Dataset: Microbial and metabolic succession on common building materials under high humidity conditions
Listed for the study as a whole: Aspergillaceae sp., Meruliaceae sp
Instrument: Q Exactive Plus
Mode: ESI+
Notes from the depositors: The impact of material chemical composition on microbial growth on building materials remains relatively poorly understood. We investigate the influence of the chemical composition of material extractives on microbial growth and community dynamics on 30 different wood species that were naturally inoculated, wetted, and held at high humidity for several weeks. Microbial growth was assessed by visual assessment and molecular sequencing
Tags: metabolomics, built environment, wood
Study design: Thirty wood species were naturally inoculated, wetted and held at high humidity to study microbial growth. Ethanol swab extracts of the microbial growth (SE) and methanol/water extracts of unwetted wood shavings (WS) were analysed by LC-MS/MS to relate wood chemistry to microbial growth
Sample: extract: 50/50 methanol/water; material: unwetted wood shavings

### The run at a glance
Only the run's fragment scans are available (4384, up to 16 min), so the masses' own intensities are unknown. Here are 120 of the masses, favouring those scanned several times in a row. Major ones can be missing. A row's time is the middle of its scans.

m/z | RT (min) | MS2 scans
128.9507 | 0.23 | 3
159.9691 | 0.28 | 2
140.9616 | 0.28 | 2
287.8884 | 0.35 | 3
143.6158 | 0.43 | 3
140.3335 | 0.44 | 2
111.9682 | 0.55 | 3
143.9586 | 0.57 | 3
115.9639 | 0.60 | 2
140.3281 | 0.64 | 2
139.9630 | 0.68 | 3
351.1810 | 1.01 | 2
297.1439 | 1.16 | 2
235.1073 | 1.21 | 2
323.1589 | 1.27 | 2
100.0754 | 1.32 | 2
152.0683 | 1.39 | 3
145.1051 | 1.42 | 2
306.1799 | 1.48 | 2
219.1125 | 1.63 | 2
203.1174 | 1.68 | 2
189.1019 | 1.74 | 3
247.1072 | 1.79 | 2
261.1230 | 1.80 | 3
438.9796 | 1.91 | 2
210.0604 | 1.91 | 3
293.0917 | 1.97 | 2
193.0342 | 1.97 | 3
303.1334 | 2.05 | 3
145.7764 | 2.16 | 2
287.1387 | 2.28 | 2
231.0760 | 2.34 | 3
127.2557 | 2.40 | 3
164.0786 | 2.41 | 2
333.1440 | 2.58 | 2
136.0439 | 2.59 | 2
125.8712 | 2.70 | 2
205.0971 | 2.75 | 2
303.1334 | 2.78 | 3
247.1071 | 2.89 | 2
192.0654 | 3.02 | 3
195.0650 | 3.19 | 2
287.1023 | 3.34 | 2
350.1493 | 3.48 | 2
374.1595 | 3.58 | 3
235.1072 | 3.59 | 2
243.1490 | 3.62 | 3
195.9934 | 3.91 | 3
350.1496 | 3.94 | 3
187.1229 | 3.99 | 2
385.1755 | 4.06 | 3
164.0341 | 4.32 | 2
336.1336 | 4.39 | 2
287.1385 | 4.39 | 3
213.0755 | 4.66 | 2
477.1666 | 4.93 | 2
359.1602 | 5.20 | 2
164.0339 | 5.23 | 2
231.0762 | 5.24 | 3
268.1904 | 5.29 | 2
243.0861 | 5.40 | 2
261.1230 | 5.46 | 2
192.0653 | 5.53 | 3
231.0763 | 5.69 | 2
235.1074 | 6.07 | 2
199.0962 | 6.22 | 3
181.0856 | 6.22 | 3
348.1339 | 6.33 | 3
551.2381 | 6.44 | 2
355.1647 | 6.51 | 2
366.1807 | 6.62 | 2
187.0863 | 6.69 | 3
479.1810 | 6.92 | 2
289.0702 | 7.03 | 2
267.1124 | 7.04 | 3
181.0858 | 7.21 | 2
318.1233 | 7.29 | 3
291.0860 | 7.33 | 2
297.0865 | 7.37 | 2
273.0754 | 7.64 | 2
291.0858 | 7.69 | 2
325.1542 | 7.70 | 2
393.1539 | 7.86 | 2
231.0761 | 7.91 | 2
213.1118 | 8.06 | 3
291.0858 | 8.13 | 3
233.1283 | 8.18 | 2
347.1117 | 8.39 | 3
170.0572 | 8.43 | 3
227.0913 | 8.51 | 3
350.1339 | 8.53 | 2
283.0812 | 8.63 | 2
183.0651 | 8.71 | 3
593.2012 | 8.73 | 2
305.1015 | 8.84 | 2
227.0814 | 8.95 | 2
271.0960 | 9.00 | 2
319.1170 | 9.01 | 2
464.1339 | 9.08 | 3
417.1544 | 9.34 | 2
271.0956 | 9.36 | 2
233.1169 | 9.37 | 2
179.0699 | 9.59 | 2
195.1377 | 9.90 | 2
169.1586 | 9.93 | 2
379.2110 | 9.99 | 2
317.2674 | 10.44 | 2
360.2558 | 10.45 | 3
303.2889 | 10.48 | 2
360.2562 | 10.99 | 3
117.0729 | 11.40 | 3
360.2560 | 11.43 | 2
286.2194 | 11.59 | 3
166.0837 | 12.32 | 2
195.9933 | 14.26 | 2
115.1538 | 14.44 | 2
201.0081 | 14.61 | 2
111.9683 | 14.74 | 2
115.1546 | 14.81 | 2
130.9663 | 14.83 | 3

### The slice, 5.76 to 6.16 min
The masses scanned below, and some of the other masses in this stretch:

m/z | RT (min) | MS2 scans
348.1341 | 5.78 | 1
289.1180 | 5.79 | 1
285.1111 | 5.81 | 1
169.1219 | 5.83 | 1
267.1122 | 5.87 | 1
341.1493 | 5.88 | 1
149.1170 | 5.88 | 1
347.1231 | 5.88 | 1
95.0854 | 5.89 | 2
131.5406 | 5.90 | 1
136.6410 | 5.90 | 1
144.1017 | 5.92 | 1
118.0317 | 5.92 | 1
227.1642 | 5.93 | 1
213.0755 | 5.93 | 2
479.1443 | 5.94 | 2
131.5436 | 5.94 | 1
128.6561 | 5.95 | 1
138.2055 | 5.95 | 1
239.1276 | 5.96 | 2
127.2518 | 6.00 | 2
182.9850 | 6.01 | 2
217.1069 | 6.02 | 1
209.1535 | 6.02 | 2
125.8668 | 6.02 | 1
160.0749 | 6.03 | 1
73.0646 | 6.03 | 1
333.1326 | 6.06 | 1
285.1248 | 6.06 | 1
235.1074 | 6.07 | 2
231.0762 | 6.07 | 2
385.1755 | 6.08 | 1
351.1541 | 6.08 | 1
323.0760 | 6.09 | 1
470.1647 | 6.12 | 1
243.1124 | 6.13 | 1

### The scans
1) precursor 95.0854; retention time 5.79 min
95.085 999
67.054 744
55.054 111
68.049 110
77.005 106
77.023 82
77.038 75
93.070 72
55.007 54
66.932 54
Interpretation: The ion is C7H11+. Estimated probability 1.00.
Peak formulas, by exact mass: 55.054 C4H7+ (C3H4 lost) | 67.054 C5H7+ (C2H4 lost) | 95.085 C7H11+ precursor

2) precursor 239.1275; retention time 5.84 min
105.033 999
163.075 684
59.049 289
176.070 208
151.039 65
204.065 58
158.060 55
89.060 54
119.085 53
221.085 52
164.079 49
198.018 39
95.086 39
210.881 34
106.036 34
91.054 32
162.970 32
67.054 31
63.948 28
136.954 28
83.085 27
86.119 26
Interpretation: C13H19O4+; most likely C13H18O4 as [M+H]+. No structure assigned. Estimated probability 0.96.
Peak formulas, by exact mass: 59.049 C3H7O+ | 89.060 C4H9O2+ | 105.033 C7H5O+ | 119.085 C9H11+ | 151.039 C8H7O3+ (C5H12O lost) | 163.075 C10H11O2+ (C3H8O2 lost)
Chance of each structure for C13H18O4 [M+H]+: 2-[2-(2-methoxyethoxy)ethoxy]-1-phenylethanone, COCCOCCOCC(=O)c1ccccc1, p=14% | 1-(2-hydroxypropoxy)propan-2-yl benzoate, CC(O)COCC(C)OC(=O)c1ccccc1, p=9% | not listed, p=77%

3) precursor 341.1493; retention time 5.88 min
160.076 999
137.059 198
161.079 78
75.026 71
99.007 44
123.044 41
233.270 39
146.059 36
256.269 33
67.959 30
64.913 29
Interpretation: C19H21N2O4+; most likely C19H20N2O4 as [M+H]+. No structure assigned. Estimated probability 0.74.
Peak formulas, by exact mass: 99.007 C4H3O3+ | 123.044 C7H7O2+ | 137.059 C8H9O2+ | 160.076 C10H10NO+
Chance of each structure for C19H20N2O4 [M+H]+: O=C(CCc1ccc(O)c(O)c1)NCCc1c[nH]c2ccc(O)cc12, p=16% | not listed, p=84%

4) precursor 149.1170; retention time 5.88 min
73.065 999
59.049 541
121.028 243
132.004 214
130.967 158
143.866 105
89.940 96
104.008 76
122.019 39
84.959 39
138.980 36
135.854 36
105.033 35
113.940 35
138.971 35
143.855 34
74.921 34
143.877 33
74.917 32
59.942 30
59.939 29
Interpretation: C7H17O3+; most likely C7H16O3 as [M+H]+. No structure assigned. Estimated probability 0.98. Class: Organooxygen compounds.
Peak formulas, by exact mass: 59.049 C3H7O+ (C4H10O2 lost) | 73.065 C4H9O+ (C3H8O2 lost)

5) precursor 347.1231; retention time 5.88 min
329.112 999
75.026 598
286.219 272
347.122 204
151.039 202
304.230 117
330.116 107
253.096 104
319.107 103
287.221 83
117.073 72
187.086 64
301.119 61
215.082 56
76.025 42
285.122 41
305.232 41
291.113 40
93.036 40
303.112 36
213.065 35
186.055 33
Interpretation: Tentative composition C17H19N2O6+. Estimated probability 0.74.
Peak formulas, by exact mass: 151.039 C8H7O3+ | 187.086 C11H11N2O+ | 215.082 C12H11N2O2+ | 253.096 C15H13N2O2+ (C2H6O4 lost) | 285.122 C16H17N2O3+ (CH2O3 lost) | 301.119 C16H17N2O4+ (CH2O2 lost) | 329.112 C17H17N2O5+ (H2O lost) | 347.122 C17H19N2O6+ precursor

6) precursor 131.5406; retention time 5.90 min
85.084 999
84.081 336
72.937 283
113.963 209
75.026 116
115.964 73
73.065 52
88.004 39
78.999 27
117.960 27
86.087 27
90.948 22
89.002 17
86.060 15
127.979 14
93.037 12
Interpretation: No formula scored well. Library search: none.

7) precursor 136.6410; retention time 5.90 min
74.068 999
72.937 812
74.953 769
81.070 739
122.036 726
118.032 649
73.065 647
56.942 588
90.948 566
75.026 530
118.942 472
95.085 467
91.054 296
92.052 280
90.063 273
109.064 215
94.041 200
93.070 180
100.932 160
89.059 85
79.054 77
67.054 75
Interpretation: No formula scored well. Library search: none.

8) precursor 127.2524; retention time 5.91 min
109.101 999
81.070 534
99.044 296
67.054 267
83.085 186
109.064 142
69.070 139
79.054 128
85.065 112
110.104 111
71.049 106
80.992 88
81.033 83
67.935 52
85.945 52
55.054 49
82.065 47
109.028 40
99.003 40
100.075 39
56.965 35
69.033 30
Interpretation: No formula scored well. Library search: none.

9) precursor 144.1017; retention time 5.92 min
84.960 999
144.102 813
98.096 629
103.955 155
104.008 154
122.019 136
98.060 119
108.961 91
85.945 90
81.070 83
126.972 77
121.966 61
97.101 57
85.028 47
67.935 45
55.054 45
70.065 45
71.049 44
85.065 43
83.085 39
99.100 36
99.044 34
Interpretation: The ion is C7H14NO2+.

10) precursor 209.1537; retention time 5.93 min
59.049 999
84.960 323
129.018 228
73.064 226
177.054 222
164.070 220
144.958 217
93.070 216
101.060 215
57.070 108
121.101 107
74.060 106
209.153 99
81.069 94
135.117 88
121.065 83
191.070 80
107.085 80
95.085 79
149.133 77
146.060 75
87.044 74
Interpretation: Tentative composition C13H21O2+. Estimated probability 0.86.
Peak formulas, by exact mass: 57.070 C4H9+ | 59.049 C3H7O+ | 73.064 C4H9O+ | 81.069 C6H9+ | 87.044 C4H7O2+ | 93.070 C7H9+ | 95.085 C7H11+ | 101.060 C5H9O2+ | 107.085 C8H11+ | 121.065 C8H9O+ (C5H12O lost) | 121.101 C9H13+ (C4H8O2 lost) | 135.117 C10H15+ (C3H6O2 lost) | 149.133 C11H17+ (C2H4O2 lost) | 209.153 C13H21O2+ precursor

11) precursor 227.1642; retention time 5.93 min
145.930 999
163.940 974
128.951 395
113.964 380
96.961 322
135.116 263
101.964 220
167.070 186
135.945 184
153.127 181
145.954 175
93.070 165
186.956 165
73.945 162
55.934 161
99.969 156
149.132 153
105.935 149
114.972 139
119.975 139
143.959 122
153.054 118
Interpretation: Likely inorganic or metal-containing ion. Estimated probability 0.80.

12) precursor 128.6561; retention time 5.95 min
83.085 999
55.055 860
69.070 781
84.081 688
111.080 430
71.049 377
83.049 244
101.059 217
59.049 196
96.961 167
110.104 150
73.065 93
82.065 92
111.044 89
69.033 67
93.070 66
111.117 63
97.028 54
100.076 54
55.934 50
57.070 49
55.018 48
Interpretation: No formula scored well. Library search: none.

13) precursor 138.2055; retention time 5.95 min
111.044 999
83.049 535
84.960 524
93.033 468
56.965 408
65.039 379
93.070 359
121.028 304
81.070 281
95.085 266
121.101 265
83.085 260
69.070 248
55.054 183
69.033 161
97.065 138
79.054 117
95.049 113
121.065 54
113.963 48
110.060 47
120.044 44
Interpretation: No formula scored well. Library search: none.

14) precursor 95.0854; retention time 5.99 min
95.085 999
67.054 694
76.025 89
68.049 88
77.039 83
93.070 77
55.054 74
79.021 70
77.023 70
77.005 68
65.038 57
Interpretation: The ion is C7H11+. Estimated probability 1.00.
Peak formulas, by exact mass: 55.054 C4H7+ (C3H4 lost) | 65.038 C5H5+ (C2H6 lost) | 67.054 C5H7+ (C2H4 lost) | 95.085 C7H11+ precursor

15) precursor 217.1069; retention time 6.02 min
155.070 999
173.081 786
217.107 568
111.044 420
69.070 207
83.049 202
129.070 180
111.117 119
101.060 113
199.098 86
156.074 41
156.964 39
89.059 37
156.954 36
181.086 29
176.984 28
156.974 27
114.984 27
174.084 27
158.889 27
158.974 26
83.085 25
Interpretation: The ion is C10H17O5+. Estimated probability 0.93.
Peak formulas, by exact mass: 69.070 C5H9+ | 83.049 C5H7O+ | 101.060 C5H9O2+ | 111.044 C6H7O2+ | 111.117 C8H15+ | 155.070 C8H11O3+ (C2H6O2 lost) | 173.081 C8H13O4+ (C2H4O lost) | 217.107 C10H17O5+ precursor

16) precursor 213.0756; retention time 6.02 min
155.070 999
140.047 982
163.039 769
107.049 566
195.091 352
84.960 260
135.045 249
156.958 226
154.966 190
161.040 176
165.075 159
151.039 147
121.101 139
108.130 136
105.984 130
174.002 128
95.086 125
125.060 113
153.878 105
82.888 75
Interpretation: C10H13O5+; most likely C10H12O5 as [M+H]+. No structure assigned. Estimated probability 0.94.
Peak formulas, by exact mass: 95.086 C7H11+ | 107.049 C7H7O+ | 125.060 C7H9O2+ (C3H4O3 lost) | 135.045 C8H7O2+ (C2H6O3 lost) | 140.047 C7H8O3+• | 151.039 C8H7O3+ (C2H6O2 lost) | 155.070 C8H11O3+ (C2H2O2 lost) | 163.039 C9H7O3+
Chance of each structure for C10H12O5 [M+H]+: Danielone, COc1cc(C(=O)CO)cc(OC)c1O, p=34% | not listed, p=66%

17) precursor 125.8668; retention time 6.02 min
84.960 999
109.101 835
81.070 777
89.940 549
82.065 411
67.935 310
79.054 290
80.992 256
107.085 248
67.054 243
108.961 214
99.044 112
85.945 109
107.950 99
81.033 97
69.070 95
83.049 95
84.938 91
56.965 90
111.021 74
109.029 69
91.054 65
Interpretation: No formula scored well. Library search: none.

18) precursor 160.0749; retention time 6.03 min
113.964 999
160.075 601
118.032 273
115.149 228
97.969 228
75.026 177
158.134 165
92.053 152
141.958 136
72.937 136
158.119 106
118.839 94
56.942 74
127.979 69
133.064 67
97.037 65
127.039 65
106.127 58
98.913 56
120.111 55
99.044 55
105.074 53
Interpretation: Tentative composition C10H10NO+. Possibly formed in the source. Much of the strong signal is not assigned to this ion.

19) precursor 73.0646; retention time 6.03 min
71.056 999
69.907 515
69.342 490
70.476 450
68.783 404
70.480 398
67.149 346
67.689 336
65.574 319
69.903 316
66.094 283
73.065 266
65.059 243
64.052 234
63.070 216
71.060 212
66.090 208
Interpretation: The ion is C4H9O+. A better scan would help confirm this.

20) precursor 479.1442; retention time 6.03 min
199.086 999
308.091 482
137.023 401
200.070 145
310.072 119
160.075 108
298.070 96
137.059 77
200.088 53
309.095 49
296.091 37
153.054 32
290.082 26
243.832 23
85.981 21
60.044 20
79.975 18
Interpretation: Ranked ion formulas (unconfirmed): C25H23N2O8+, score 0.32. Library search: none.

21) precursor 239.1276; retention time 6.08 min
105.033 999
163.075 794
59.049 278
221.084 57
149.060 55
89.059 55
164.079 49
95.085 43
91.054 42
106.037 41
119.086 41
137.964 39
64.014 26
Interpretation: C13H19O4+; most likely C13H18O4 as [M+H]+. No structure assigned. Estimated probability 0.98.
Peak formulas, by exact mass: 59.049 C3H7O+ | 89.059 C4H9O2+ | 91.054 C7H7+ | 95.085 C7H11+ | 105.033 C7H5O+ | 119.086 C9H11+ | 149.060 C9H9O2+ (C4H10O2 lost) | 163.075 C10H11O2+ (C3H8O2 lost)
Chance of each structure for C13H18O4 [M+H]+: 2-[2-(2-methoxyethoxy)ethoxy]-1-phenylethanone, COCCOCCOCC(=O)c1ccccc1, p=14% | 1-(2-hydroxypropoxy)propan-2-yl benzoate, CC(O)COCC(C)OC(=O)c1ccccc1, p=9% | not listed, p=77%

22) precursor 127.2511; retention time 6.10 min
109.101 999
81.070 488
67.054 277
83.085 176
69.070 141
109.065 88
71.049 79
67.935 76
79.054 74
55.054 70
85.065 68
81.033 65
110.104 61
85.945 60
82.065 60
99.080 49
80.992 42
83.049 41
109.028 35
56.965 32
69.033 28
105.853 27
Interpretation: No formula scored well. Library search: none.

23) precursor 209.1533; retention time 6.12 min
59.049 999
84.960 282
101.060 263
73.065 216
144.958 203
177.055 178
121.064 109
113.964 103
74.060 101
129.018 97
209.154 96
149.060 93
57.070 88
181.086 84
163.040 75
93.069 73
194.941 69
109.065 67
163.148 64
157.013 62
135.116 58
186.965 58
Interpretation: The ion is C13H21O2+. Estimated probability 0.96.
Peak formulas, by exact mass: 57.070 C4H9+ | 59.049 C3H7O+ | 73.065 C4H9O+ | 93.069 C7H9+ | 101.060 C5H9O2+ | 109.065 C7H9O+ | 121.064 C8H9O+ (C5H12O lost) | 135.116 C10H15+ (C3H6O2 lost) | 163.148 C12H19+ (CH2O2 lost) | 209.154 C13H21O2+ precursor

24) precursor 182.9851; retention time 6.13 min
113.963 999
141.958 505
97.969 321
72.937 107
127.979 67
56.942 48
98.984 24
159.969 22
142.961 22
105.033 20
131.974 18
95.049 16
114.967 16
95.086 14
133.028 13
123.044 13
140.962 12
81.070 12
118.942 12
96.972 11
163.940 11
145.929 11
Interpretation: Likely inorganic or metal-containing ion. Estimated probability 0.80.

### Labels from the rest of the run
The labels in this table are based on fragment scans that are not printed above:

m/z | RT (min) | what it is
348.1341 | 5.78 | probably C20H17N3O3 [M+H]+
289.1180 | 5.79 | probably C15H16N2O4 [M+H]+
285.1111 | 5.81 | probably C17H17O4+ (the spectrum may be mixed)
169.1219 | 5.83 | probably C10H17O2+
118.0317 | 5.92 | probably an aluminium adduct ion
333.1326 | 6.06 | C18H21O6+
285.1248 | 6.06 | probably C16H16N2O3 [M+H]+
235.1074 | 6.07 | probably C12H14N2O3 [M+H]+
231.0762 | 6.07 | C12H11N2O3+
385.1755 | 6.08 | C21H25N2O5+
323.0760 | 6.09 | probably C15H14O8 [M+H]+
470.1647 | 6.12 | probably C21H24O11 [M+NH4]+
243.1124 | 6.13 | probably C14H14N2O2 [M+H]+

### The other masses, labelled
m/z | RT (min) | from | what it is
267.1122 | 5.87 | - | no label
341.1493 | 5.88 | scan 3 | probably C19H20N2O4 [M+H]+
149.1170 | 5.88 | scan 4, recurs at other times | probably C7H16O3 [M+H]+ (perhaps background, or a peak's tail)
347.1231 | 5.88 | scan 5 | tentatively C17H19N2O6+
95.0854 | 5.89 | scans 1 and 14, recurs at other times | C7H11+ (perhaps background, or a peak's tail)
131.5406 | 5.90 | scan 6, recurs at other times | no label (perhaps background, or a peak's tail)
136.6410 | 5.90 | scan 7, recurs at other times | no label (perhaps background, or a peak's tail)
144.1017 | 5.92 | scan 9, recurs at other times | probably C7H14NO2+ (perhaps background, or a peak's tail)
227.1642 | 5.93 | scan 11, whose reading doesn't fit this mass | no label
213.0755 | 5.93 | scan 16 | probably C10H12O5 [M+H]+
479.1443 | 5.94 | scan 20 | no label
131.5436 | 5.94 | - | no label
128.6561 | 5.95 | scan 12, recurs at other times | no label (perhaps background, or a peak's tail)
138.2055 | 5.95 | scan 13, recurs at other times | no label (perhaps background, or a peak's tail)
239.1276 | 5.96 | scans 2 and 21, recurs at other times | probably C13H18O4 [M+H]+ (perhaps background, or a peak's tail)
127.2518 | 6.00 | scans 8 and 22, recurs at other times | no label (perhaps background, or a peak's tail)
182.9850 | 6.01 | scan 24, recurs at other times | probably an inorganic or metal-containing ion (perhaps background, or a peak's tail)
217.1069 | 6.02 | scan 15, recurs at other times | C10H17O5+ (perhaps background, or a peak's tail)
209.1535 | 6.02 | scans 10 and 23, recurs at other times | tentatively C13H21O2+ (perhaps background, or a peak's tail)
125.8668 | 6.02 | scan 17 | no label
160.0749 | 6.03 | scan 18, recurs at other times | tentatively C10H10NO+ (the spectrum may be mixed) (perhaps background, or a peak's tail)
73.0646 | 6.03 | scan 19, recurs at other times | probably C4H9O+ (perhaps background, or a peak's tail)
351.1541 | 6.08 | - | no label